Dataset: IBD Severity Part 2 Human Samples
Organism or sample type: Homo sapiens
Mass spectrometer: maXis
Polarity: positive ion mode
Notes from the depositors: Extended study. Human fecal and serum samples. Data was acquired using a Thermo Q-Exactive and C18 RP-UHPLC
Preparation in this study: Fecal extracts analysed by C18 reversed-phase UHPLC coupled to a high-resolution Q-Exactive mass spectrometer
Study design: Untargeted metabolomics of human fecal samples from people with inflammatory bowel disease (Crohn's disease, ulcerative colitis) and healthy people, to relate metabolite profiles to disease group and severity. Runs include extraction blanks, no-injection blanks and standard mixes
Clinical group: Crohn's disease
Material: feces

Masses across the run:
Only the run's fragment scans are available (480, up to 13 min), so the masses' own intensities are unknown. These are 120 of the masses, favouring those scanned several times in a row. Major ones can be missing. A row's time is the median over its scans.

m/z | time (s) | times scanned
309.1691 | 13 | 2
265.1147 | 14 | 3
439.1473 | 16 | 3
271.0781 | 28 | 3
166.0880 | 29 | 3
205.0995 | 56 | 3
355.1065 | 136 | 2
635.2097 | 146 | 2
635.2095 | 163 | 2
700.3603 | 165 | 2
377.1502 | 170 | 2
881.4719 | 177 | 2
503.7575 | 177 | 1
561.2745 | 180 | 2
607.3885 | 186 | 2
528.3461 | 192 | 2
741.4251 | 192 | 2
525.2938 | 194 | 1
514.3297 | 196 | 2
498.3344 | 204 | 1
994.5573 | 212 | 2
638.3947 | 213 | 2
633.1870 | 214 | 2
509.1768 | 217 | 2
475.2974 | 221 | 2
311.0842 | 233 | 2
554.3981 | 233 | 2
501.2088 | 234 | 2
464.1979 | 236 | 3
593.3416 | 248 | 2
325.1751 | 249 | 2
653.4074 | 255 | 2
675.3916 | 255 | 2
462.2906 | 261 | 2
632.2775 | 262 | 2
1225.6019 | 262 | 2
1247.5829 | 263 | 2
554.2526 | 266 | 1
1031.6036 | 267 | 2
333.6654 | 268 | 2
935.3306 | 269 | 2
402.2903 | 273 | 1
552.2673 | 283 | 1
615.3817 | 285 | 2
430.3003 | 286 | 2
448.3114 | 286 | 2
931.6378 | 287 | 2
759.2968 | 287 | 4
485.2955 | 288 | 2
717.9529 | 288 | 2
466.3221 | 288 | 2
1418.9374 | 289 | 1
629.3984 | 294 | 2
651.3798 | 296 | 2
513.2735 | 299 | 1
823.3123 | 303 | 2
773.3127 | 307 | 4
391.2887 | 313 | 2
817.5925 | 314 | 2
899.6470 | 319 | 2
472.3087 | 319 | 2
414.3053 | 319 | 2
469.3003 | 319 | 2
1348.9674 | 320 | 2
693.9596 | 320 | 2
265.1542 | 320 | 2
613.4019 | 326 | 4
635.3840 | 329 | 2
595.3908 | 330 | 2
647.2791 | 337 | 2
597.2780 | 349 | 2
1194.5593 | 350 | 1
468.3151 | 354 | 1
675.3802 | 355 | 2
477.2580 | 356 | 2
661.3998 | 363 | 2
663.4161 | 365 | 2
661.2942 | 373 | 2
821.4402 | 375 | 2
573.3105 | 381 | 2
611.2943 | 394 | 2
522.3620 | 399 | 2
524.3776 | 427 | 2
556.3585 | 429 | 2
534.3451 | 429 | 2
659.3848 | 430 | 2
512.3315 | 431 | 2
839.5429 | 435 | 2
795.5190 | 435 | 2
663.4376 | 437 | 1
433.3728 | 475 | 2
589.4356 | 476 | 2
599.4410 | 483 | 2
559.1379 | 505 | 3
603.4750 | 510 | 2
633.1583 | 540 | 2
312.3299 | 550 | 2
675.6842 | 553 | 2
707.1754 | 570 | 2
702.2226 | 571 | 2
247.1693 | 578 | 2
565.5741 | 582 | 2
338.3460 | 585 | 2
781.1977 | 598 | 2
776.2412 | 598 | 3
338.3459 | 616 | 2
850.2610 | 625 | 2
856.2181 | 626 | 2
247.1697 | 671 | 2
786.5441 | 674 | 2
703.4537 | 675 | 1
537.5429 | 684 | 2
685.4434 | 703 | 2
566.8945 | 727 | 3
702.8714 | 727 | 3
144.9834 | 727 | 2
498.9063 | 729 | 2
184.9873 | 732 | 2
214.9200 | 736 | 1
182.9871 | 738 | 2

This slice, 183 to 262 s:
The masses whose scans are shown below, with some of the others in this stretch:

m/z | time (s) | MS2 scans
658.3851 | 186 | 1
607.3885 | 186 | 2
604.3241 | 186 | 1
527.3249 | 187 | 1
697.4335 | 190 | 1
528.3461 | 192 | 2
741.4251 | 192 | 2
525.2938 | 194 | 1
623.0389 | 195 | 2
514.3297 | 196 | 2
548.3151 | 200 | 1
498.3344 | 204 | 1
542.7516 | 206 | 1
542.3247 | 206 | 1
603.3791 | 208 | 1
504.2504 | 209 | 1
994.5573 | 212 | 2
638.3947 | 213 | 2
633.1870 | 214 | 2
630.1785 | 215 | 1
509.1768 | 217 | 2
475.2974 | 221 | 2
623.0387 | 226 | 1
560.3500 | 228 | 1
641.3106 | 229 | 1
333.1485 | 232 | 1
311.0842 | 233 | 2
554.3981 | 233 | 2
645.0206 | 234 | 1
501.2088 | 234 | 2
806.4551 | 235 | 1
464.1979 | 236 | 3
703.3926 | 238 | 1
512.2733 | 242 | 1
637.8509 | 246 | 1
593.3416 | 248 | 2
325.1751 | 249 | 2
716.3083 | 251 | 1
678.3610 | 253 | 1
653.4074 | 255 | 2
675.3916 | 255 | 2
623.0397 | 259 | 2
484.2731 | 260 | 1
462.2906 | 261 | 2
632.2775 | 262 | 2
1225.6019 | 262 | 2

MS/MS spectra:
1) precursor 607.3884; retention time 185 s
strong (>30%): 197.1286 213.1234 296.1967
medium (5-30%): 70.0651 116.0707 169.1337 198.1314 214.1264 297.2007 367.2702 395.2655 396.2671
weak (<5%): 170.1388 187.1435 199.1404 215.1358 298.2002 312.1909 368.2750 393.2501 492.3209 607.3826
Tentatively CC(C)C(NC(=O)C1CCCN1)C(=O)NC(C(=O)NC(C(=O)N1CCCC1C(=O)N1CCCC1C(=O)O)C(C)C)C(C)C or a related isomer (C30H50N6O7, [M+H]+). Class: Polypeptides.
Peak formulas, by exact mass: m/z 607.3826 C30H51N6O7+ (precursor); m/z 393.2501 C20H33N4O4+; m/z 213.1234 C10H17N2O3+; m/z 197.1286 C10H17N2O2+; m/z 169.1337 C9H17N2O+; m/z 116.0707 C5H10NO2+; m/z 70.0651 C4H8N+

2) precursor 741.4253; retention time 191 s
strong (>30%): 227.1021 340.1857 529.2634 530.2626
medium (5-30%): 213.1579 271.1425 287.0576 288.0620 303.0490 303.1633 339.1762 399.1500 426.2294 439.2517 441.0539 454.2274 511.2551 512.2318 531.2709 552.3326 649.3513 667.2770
Best ion formula, uncertain: C33H57N8O11+. A better scan would help confirm this.

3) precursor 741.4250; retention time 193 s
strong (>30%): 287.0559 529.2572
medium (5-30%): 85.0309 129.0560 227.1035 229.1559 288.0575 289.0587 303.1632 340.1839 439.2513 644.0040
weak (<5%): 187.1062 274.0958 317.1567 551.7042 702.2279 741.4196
Best ion formula, uncertain: C33H57N8O11+. A better scan would help confirm this.

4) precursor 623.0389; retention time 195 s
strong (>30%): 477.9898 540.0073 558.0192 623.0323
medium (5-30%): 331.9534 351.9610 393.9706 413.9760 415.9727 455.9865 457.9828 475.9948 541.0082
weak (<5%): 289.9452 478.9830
Reads as inorganic or metal-containing ion. A better scan would help confirm this.

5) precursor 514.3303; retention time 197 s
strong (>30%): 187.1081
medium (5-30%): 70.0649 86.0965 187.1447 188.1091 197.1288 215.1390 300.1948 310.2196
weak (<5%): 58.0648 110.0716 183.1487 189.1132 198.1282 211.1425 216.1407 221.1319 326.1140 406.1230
Best ion formula, uncertain: C24H44N5O7+.
Peak formulas, by exact mass: m/z 215.1390 C10H19N2O3+; m/z 197.1288 C10H17N2O2+; m/z 187.1447 C9H19N2O2+; m/z 187.1081 C8H15N2O3+; m/z 86.0965 C5H12N+; m/z 70.0649 C4H8N+

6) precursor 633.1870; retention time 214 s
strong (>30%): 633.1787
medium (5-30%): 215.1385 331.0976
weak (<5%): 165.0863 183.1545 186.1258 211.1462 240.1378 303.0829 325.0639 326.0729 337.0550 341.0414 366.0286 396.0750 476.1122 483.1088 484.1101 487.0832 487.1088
Likely Hesperidin, COc1ccc(C2CC(=O)c3c(O)cc(OC4OC(COC5OC(C)C(O)C(O)C5O)C(O)C(O)C4O)cc3O2)cc1O or a close isomer (C28H34O15, [M+Na]+). A better scan would help confirm this.
Peak formulas, by exact mass: m/z 633.1787 C28H34NaO15+ (precursor); m/z 487.0832 C21H20NaO12+; m/z 215.1385 C13H20NaO+; m/z 165.0863 C8H14NaO2+
Chance of each structure for C28H34O15 [M+Na]+: Hesperidin, COc1ccc(C2CC(=O)c3c(O)cc(OC4OC(COC5OC(C)C(O)C(O)C5O)C(O)C(O)C4O)cc3O2)cc1O 0.25; Neohesperidin, COc1ccc(C2CC(=O)c3c(O)cc(OC4OC(CO)C(O)C(O)C4OC4OC(C)C(O)C(O)C4O)cc3O2)cc1O 0.08; COc1cc(C2CC(=O)c3c(O)cc(OC4OC(CO)C(O)C(O)C4OC4OC(C)C(O)C(O)C4O)cc3O2)ccc1O 0.03; other 0.64

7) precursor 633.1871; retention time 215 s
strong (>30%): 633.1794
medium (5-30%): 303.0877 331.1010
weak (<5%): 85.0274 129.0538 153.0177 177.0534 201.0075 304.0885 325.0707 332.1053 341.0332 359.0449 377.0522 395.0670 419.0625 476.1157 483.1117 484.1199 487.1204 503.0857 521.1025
Likely Hesperidin, COc1ccc(C2CC(=O)c3c(O)cc(OC4OC(COC5OC(C)C(O)C(O)C5O)C(O)C(O)C4O)cc3O2)cc1O or a close isomer (C28H34O15, [M+Na]+). A better scan would help confirm this.
Peak formulas, by exact mass: m/z 633.1794 C28H34NaO15+ (precursor); m/z 419.0625 C19H15O11+; m/z 395.0670 C19H16NaO8+; m/z 177.0534 C10H9O3+; m/z 153.0177 C7H5O4+; m/z 129.0538 C6H9O3+
Chance of each structure for C28H34O15 [M+Na]+: Hesperidin, COc1ccc(C2CC(=O)c3c(O)cc(OC4OC(COC5OC(C)C(O)C(O)C5O)C(O)C(O)C4O)cc3O2)cc1O 0.22; Neohesperidin, COc1ccc(C2CC(=O)c3c(O)cc(OC4OC(CO)C(O)C(O)C4OC4OC(C)C(O)C(O)C4O)cc3O2)cc1O 0.07; COc1cc(C2CC(=O)c3c(O)cc(OC4OC(CO)C(O)C(O)C4OC4OC(C)C(O)C(O)C4O)cc3O2)ccc1O 0.03; other 0.68

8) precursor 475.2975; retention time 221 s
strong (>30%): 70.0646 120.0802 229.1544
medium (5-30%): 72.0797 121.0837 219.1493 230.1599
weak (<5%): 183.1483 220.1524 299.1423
Best ion formula, uncertain: C25H39N4O5+. A better scan would help confirm this.
Peak formulas, by exact mass: m/z 229.1544 C11H21N2O3+; m/z 219.1493 C13H19N2O+; m/z 120.0802 C8H10N+; m/z 72.0797 C4H10N+; m/z 70.0646 C4H8N+

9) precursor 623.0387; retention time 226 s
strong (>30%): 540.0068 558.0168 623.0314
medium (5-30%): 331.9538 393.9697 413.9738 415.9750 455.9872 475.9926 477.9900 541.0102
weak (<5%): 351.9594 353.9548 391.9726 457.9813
Reads as inorganic or metal-containing ion. A better scan would help confirm this.

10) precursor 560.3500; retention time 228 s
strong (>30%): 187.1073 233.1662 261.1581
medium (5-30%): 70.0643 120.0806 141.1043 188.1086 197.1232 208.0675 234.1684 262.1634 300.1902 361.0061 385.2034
Best ion formula, uncertain: C34H46N3O4+.
Peak formulas, by exact mass: m/z 300.1902 C14H26N3O4+; m/z 261.1581 C15H21N2O2+; m/z 233.1662 C14H21N2O+; m/z 187.1073 C8H15N2O3+; m/z 120.0806 C8H10N+; m/z 70.0643 C4H8N+

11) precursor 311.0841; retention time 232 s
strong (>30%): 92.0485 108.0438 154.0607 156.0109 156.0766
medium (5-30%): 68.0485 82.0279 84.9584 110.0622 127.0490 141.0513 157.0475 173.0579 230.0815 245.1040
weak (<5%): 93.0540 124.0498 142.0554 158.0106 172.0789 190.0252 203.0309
Tentatively Sulfadimethoxine, COc1cc(NS(=O)(=O)c2ccc(N)cc2)nc(OC)n1 (C12H14N4O4S, [M+H]+). A better scan would help confirm this.
Peak formulas, by exact mass: m/z 245.1040 C12H13N4O2+ loss of H2O2S; m/z 156.0766 C6H10N3O2+; m/z 156.0109 C6H6NO2S+; m/z 154.0607 C6H8N3O2+; m/z 127.0490 C5H7N2O2+; m/z 124.0498 C5H6N3O+; m/z 108.0438 C6H6NO+; m/z 92.0485 C6H6N+; m/z 82.0279 C4H4NO+; m/z 68.0485 C4H6N+
Chance of each structure for C12H14N4O4S [M+H]+: Sulfadimethoxine, COc1cc(NS(=O)(=O)c2ccc(N)cc2)nc(OC)n1 0.58; Sulfadoxine, COc1ncnc(NS(=O)(=O)c2ccc(N)cc2)c1OC 0.06; sulphamoprine, COc1cc(OC)nc(NS(=O)(=O)c2ccc(N)cc2)n1 0.05; other 0.31

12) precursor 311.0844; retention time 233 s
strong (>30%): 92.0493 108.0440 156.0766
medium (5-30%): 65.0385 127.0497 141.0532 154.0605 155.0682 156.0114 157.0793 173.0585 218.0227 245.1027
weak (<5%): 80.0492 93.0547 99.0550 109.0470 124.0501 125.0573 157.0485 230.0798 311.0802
[M+H]+ of C12H14N4O4S, probably Sulfadimethoxine, COc1cc(NS(=O)(=O)c2ccc(N)cc2)nc(OC)n1. Class: Benzene and substituted derivatives. A better scan would help confirm this.
Peak formulas, by exact mass: m/z 311.0802 C12H15N4O4S+ (precursor); m/z 245.1027 C12H13N4O2+ loss of H2O2S; m/z 218.0227 C6H8N3O4S+ (piece *S(=O)(=O)Nc1cc(OC)nc(OC)n1); m/z 156.0766 C6H10N3O2+ (piece *Nc1cc(OC)nc(OC)n1); m/z 156.0114 C6H6NO2S+ (piece *S(=O)(=O)c1ccc(N)cc1); m/z 154.0605 C6H8N3O2+ (piece *Nc1cc(OC)nc(OC)n1); m/z 141.0532 C7H9O3+; m/z 127.0497 C5H7N2O2+; m/z 108.0440 C6H6NO+; m/z 92.0493 C6H6N+ (piece *c1ccc(N)cc1); m/z 80.0492 C5H6N+; m/z 65.0385 C5H5+
Chance of each structure for C12H14N4O4S [M+H]+: Sulfadimethoxine, COc1cc(NS(=O)(=O)c2ccc(N)cc2)nc(OC)n1 0.70; Sulfadoxine, COc1ncnc(NS(=O)(=O)c2ccc(N)cc2)c1OC 0.07; sulphamoprine, COc1cc(OC)nc(NS(=O)(=O)c2ccc(N)cc2)n1 0.05; other 0.18

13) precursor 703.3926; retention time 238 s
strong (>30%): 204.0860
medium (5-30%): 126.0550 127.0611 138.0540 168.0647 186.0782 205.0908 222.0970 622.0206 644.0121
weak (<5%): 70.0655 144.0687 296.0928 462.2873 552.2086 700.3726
Tentatively CC(=O)NC1C(OC2CCC3(C)C(C2)CC(O)C2C3CCC3(C)C(C(C)CCC(=O)NCCS(=O)(=O)O)CCC23)OC(CO)C(O)C1O or a related isomer (C34H58N2O11S, [M+H]+). Class: Steroids and steroid derivatives.
Peak formulas, by exact mass: m/z 222.0970 C8H16NO6+; m/z 204.0860 C8H14NO5+; m/z 168.0647 C8H10NO3+; m/z 138.0540 C7H8NO2+; m/z 126.0550 C6H8NO2+; m/z 70.0655 C4H8N+
Chance of each structure for C34H58N2O11S [M+H]+: CC(=O)NC1C(OC2CCC3(C)C(C2)CC(O)C2C3CCC3(C)C(C(C)CCC(=O)NCCS(=O)(=O)O)CCC23)OC(CO)C(O)C1O 0.36; CC(=O)NC1C(OC2CCC3(C)C(CCC4C3CC(O)C3(C)C(C(C)CCC(=O)NCCS(=O)(=O)O)CCC43)C2)OC(CO)C(O)C1O 0.10; CC(=O)NC1C(OC2CC3CC(O)CCC3(C)C3CCC4(C)C(C(C)CCC(=O)NCCS(=O)(=O)O)CCC4C23)OC(CO)C(O)C1O (in silico) 0.05; other 0.49

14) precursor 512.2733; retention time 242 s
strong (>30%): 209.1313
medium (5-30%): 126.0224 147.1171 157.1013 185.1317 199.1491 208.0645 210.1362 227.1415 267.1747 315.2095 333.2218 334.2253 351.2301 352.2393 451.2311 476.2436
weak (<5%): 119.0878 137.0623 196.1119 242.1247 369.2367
C26H42NO7S+; most likely C26H41NO7S as [M+H]+. No structure assigned. Class: Steroids and steroid derivatives.
Peak formulas, by exact mass: m/z 476.2436 C26H38NO5S+ loss of 2 H2O; m/z 369.2367 C24H33O3+; m/z 242.1247 C8H20NO7+; m/z 227.1415 C16H19O+; m/z 209.1313 C16H17+; m/z 208.0645 C7H14NO4S+; m/z 196.1119 C14H14N+; m/z 185.1317 C14H17+; m/z 157.1013 C12H13+; m/z 147.1171 C11H15+; m/z 137.0623 C5H13O2S+; m/z 126.0224 C2H8NO3S+; m/z 119.0878 C6H15S+
Chance of each structure for C26H41NO7S [M+H]+: CC(CCC(=O)NCCS(=O)(=O)O)C1CCC2C3C(O)CC4=CC(=O)CCC4(C)C3CC(O)C12C (in silico) 0.11; other 0.89

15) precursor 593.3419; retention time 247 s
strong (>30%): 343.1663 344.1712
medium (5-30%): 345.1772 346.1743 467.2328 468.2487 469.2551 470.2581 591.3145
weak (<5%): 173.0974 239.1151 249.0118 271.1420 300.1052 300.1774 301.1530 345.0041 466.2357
C33H45N4O6+; most likely C33H44N4O6 as [M+H]+. No structure assigned. Class: Tetrapyrroles and derivatives.
Peak formulas, by exact mass: m/z 469.2551 C28H37O6+; m/z 467.2328 C30H31N2O3+
Chance of each structure for C33H44N4O6 [M+H]+: CCC1=C(C)C(=O)NC1CC1=NC(=Cc2[nH]c(CC3NC(=O)C(CC)C3C)c(C)c2CCC(=O)O)C(CCC(=O)O)=C1C (in silico) 0.12; CCC=C(C)C(Cc1[nH]c(C=C2N=C(CC3NC(=O)C(C)=C3CC)C(C)=C2CCC(=O)O)c(CCC(=O)O)c1C)NC=O 0.04; other 0.84

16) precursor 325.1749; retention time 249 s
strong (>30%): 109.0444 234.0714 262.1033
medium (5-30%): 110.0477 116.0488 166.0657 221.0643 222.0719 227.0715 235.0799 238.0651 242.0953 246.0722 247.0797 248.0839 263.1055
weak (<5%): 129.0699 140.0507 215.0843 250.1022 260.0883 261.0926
Tentatively Citalopram, CN(C)CCCC1(c2ccc(F)cc2)OCc2cc(C#N)ccc21 or a related isomer (C20H21FN2O, [M+H]+).
Peak formulas, by exact mass: m/z 262.1033 C18H13FN+; m/z 250.1022 C17H13FN+ loss of C3H9NO; m/z 242.0953 C15H13FNO+ loss of C5H9N; m/z 238.0651 C15H9FNO+ loss of C5H13N; m/z 222.0719 C15H9FN+; m/z 140.0507 C7H7FNO+; m/z 109.0444 C7H6F+
Chance of each structure for C20H21FN2O [M+H]+: Citalopram, CN(C)CCCC1(c2ccc(F)cc2)OCc2cc(C#N)ccc21 0.44; other 0.56

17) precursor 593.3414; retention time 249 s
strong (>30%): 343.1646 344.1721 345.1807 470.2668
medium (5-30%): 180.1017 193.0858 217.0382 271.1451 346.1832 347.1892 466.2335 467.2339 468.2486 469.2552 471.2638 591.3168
C33H45N4O6+; most likely C33H44N4O6 as [M+H]+. No structure assigned. Class: Tetrapyrroles and derivatives.
Peak formulas, by exact mass: m/z 471.2638 C30H35N2O3+; m/z 469.2552 C28H37O6+; m/z 467.2339 C30H31N2O3+; m/z 344.1721 C22H22N3O+; m/z 193.0858 C11H13O3+; m/z 180.1017 C10H14NO2+
Chance of each structure for C33H44N4O6 [M+H]+: CCC1=C(C)C(=O)NC1CC1=NC(=Cc2[nH]c(CC3NC(=O)C(CC)C3C)c(C)c2CCC(=O)O)C(CCC(=O)O)=C1C (in silico) 0.12; CCC=C(C)C(Cc1[nH]c(C=C2N=C(CC3NC(=O)C(C)=C3CC)C(C)=C2CCC(=O)O)c(CCC(=O)O)c1C)NC=O 0.04; other 0.84

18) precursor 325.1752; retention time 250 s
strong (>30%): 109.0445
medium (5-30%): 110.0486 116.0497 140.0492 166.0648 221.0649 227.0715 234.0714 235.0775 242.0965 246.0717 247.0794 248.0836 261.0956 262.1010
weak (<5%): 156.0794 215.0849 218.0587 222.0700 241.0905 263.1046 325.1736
[M+H]+ of C20H21FN2O, probably Citalopram, CN(C)CCCC1(c2ccc(F)cc2)OCc2cc(C#N)ccc21. Class: Benzene and substituted derivatives.
Peak formulas, by exact mass: m/z 262.1010 C18H13FN+; m/z 242.0965 C15H13FNO+ loss of C5H9N; m/z 109.0445 C7H6F+ fluorobenzyl
Chance of each structure for C20H21FN2O [M+H]+: Citalopram, CN(C)CCCC1(c2ccc(F)cc2)OCc2cc(C#N)ccc21 0.87; other 0.13

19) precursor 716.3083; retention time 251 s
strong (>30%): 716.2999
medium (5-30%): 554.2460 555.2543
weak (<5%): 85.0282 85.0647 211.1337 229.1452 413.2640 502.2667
Best ion formula, uncertain: C32H55KNO12S+. Another ion of the same compound would help confirm this.
Peak formulas, by exact mass: m/z 716.2999 C32H55KNO12S+ (precursor); m/z 211.1337 C12H19O3+; m/z 85.0647 C5H9O+; m/z 85.0282 C4H5O2+

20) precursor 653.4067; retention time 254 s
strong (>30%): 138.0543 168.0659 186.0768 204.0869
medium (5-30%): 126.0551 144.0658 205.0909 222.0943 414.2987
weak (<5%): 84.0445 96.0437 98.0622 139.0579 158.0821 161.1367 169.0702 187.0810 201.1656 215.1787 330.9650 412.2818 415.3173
Tentatively CC(=O)NC1C(OC2CCC3(C)C(C2)CC(O)C2C3CCC3(C)C(C(C)CCC(=O)NCC(=O)O)CCC23)OC(CO)C(O)C1O or a related isomer (C34H56N2O10, [M+H]+). Class: Steroids and steroid derivatives.
Peak formulas, by exact mass: m/z 414.2987 C26H40NO3+; m/z 222.0943 C8H16NO6+; m/z 204.0869 C8H14NO5+; m/z 186.0768 C8H12NO4+; m/z 168.0659 C8H10NO3+; m/z 144.0658 C6H10NO3+; m/z 138.0543 C7H8NO2+; m/z 126.0551 C6H8NO2+

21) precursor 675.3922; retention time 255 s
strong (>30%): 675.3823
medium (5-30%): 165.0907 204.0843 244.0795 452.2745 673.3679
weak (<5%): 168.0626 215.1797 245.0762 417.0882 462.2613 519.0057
Elutes with scan 20, and together they fit one molecule, C34H56N2O10, as [M+H]+ there and [M+Na]+ here. So this ion is probably C34H56N2NaO10+.
Peak formulas, by exact mass: m/z 675.3823 C34H56N2NaO10+ (precursor); m/z 462.2613 C20H41NNaO9+; m/z 452.2745 C26H39NNaO4+; m/z 215.1797 C16H23+; m/z 168.0626 C6H11NNaO3+; m/z 165.0907 C10H13O2+

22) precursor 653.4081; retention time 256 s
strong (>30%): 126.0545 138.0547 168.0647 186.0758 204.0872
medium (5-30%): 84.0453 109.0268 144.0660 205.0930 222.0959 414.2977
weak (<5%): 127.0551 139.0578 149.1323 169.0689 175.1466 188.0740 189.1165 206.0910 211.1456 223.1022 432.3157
Tentatively CC(=O)NC1C(OC2CCC3(C)C(C2)CC(O)C2C3CCC3(C)C(C(C)CCC(=O)NCC(=O)O)CCC23)OC(CO)C(O)C1O or a related isomer (C34H56N2O10, [M+H]+). Class: Steroids and steroid derivatives.
Peak formulas, by exact mass: m/z 414.2977 C26H40NO3+; m/z 222.0959 C8H16NO6+; m/z 204.0872 C8H14NO5+; m/z 186.0758 C8H12NO4+; m/z 175.1466 C13H19+; m/z 168.0647 C8H10NO3+; m/z 144.0660 C6H10NO3+; m/z 138.0547 C7H8NO2+; m/z 126.0545 C6H8NO2+; m/z 109.0268 C6H5O2+; m/z 84.0453 C4H6NO+

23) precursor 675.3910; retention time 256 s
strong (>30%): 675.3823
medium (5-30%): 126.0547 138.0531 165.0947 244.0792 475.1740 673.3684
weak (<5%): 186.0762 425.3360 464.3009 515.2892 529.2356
Elutes with scan 20, and the two masses fit one molecule, C34H56N2O10, as [M+H]+ there and [M+Na]+ here. That would make the ion C34H56N2NaO10+.
Peak formulas, by exact mass: m/z 675.3823 C34H56N2NaO10+ (precursor); m/z 529.2356 C27H38NaO9+; m/z 186.0762 C8H12NO4+; m/z 126.0547 C6H8NO2+

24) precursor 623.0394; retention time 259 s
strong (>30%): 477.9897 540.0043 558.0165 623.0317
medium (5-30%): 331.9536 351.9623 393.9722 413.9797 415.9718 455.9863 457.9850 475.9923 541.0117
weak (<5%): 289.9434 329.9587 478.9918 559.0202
Reads as inorganic or metal-containing ion. A better scan would help confirm this.

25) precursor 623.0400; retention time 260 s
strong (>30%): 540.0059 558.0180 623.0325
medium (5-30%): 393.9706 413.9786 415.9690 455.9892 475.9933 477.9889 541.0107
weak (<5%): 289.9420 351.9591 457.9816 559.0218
Reads as inorganic or metal-containing ion. A better scan would help confirm this.

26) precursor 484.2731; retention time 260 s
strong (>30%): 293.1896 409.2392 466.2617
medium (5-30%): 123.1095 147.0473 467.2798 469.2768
Ion formula C26H39NNaO6+; adduct and structure open. Another ion of the same compound would help confirm this.

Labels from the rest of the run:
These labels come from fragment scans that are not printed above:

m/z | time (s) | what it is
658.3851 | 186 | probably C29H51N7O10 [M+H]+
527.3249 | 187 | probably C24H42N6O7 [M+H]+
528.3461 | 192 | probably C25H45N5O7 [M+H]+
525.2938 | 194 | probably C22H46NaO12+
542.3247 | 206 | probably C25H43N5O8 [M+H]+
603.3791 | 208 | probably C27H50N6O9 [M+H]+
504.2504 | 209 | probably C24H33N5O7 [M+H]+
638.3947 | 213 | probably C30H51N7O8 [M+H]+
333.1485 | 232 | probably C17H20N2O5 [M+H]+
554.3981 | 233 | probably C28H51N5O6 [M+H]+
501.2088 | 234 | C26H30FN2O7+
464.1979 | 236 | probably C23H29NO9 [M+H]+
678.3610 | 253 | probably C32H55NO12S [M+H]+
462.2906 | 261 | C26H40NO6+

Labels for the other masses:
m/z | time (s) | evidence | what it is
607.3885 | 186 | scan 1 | tentatively CC(C)C(NC(=O)C1CCCN1)C(=O)NC(C(=O)NC(C(=O)N1CCCC1C(=O)N1CCCC1C(=O)O)C(C)C)C(C)C or an isomer, C30H50N6O7 [M+H]+
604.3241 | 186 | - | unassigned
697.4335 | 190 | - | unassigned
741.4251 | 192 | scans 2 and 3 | tentatively C33H57N8O11+
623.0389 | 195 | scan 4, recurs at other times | probably an inorganic or metal-containing ion (perhaps background, or a peak's tail)
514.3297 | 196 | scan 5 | tentatively C24H44N5O7+
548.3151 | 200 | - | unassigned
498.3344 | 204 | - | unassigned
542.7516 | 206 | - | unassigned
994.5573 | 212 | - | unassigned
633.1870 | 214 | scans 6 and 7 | likely Hesperidin or an isomer, C28H34O15 [M+Na]+
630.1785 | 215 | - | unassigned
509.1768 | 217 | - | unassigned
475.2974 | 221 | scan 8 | tentatively C25H39N4O5+
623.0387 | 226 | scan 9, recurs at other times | probably an inorganic or metal-containing ion (perhaps background, or a peak's tail)
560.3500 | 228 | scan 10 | tentatively C34H46N3O4+
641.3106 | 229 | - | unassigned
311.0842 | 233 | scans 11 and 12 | likely Sulfadimethoxine, C12H14N4O4S [M+H]+, often an added standard
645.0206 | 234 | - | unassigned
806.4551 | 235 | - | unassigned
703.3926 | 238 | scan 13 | tentatively CC(=O)NC1C(OC2CCC3(C)C(C2)CC(O)C2C3CCC3(C)C(C(C)CCC(=O)NCCS(=O)(=O)O)CCC23)OC(CO)C(O)C1O or an isomer, C34H58N2O11S [M+H]+
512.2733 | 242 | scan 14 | probably C26H41NO7S [M+H]+
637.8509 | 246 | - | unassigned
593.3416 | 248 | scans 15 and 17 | probably C33H44N4O6 [M+H]+
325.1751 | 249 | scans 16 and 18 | likely Citalopram, C20H21FN2O [M+H]+
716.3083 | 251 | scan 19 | tentatively C32H55KNO12S+
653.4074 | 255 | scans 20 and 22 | tentatively CC(=O)NC1C(OC2CCC3(C)C(C2)CC(O)C2C3CCC3(C)C(C(C)CCC(=O)NCC(=O)O)CCC23)OC(CO)C(O)C1O or an isomer, C34H56N2O10 [M+H]+
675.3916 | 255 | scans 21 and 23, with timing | probably [M+Na]+ of the molecule that gives 653.4074 (C34H56N2O10)
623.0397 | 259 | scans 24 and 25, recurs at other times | probably an inorganic or metal-containing ion (perhaps background, or a peak's tail)
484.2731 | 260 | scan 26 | probably C26H39NNaO6+
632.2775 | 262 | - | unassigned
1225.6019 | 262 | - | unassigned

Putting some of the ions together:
- At 255 s, 2 masses probably come from one molecule, tentatively CC(=O)NC1C(OC2CCC3(C)C(C2)CC(O)C2C3CCC3(C)C(C(C)CCC(=O)NCC(=O)O)CCC23)OC(CO)C(O)C1O or an isomer (C34H56N2O10): 653.4074 [M+H]+ and 675.3916 [M+Na]+.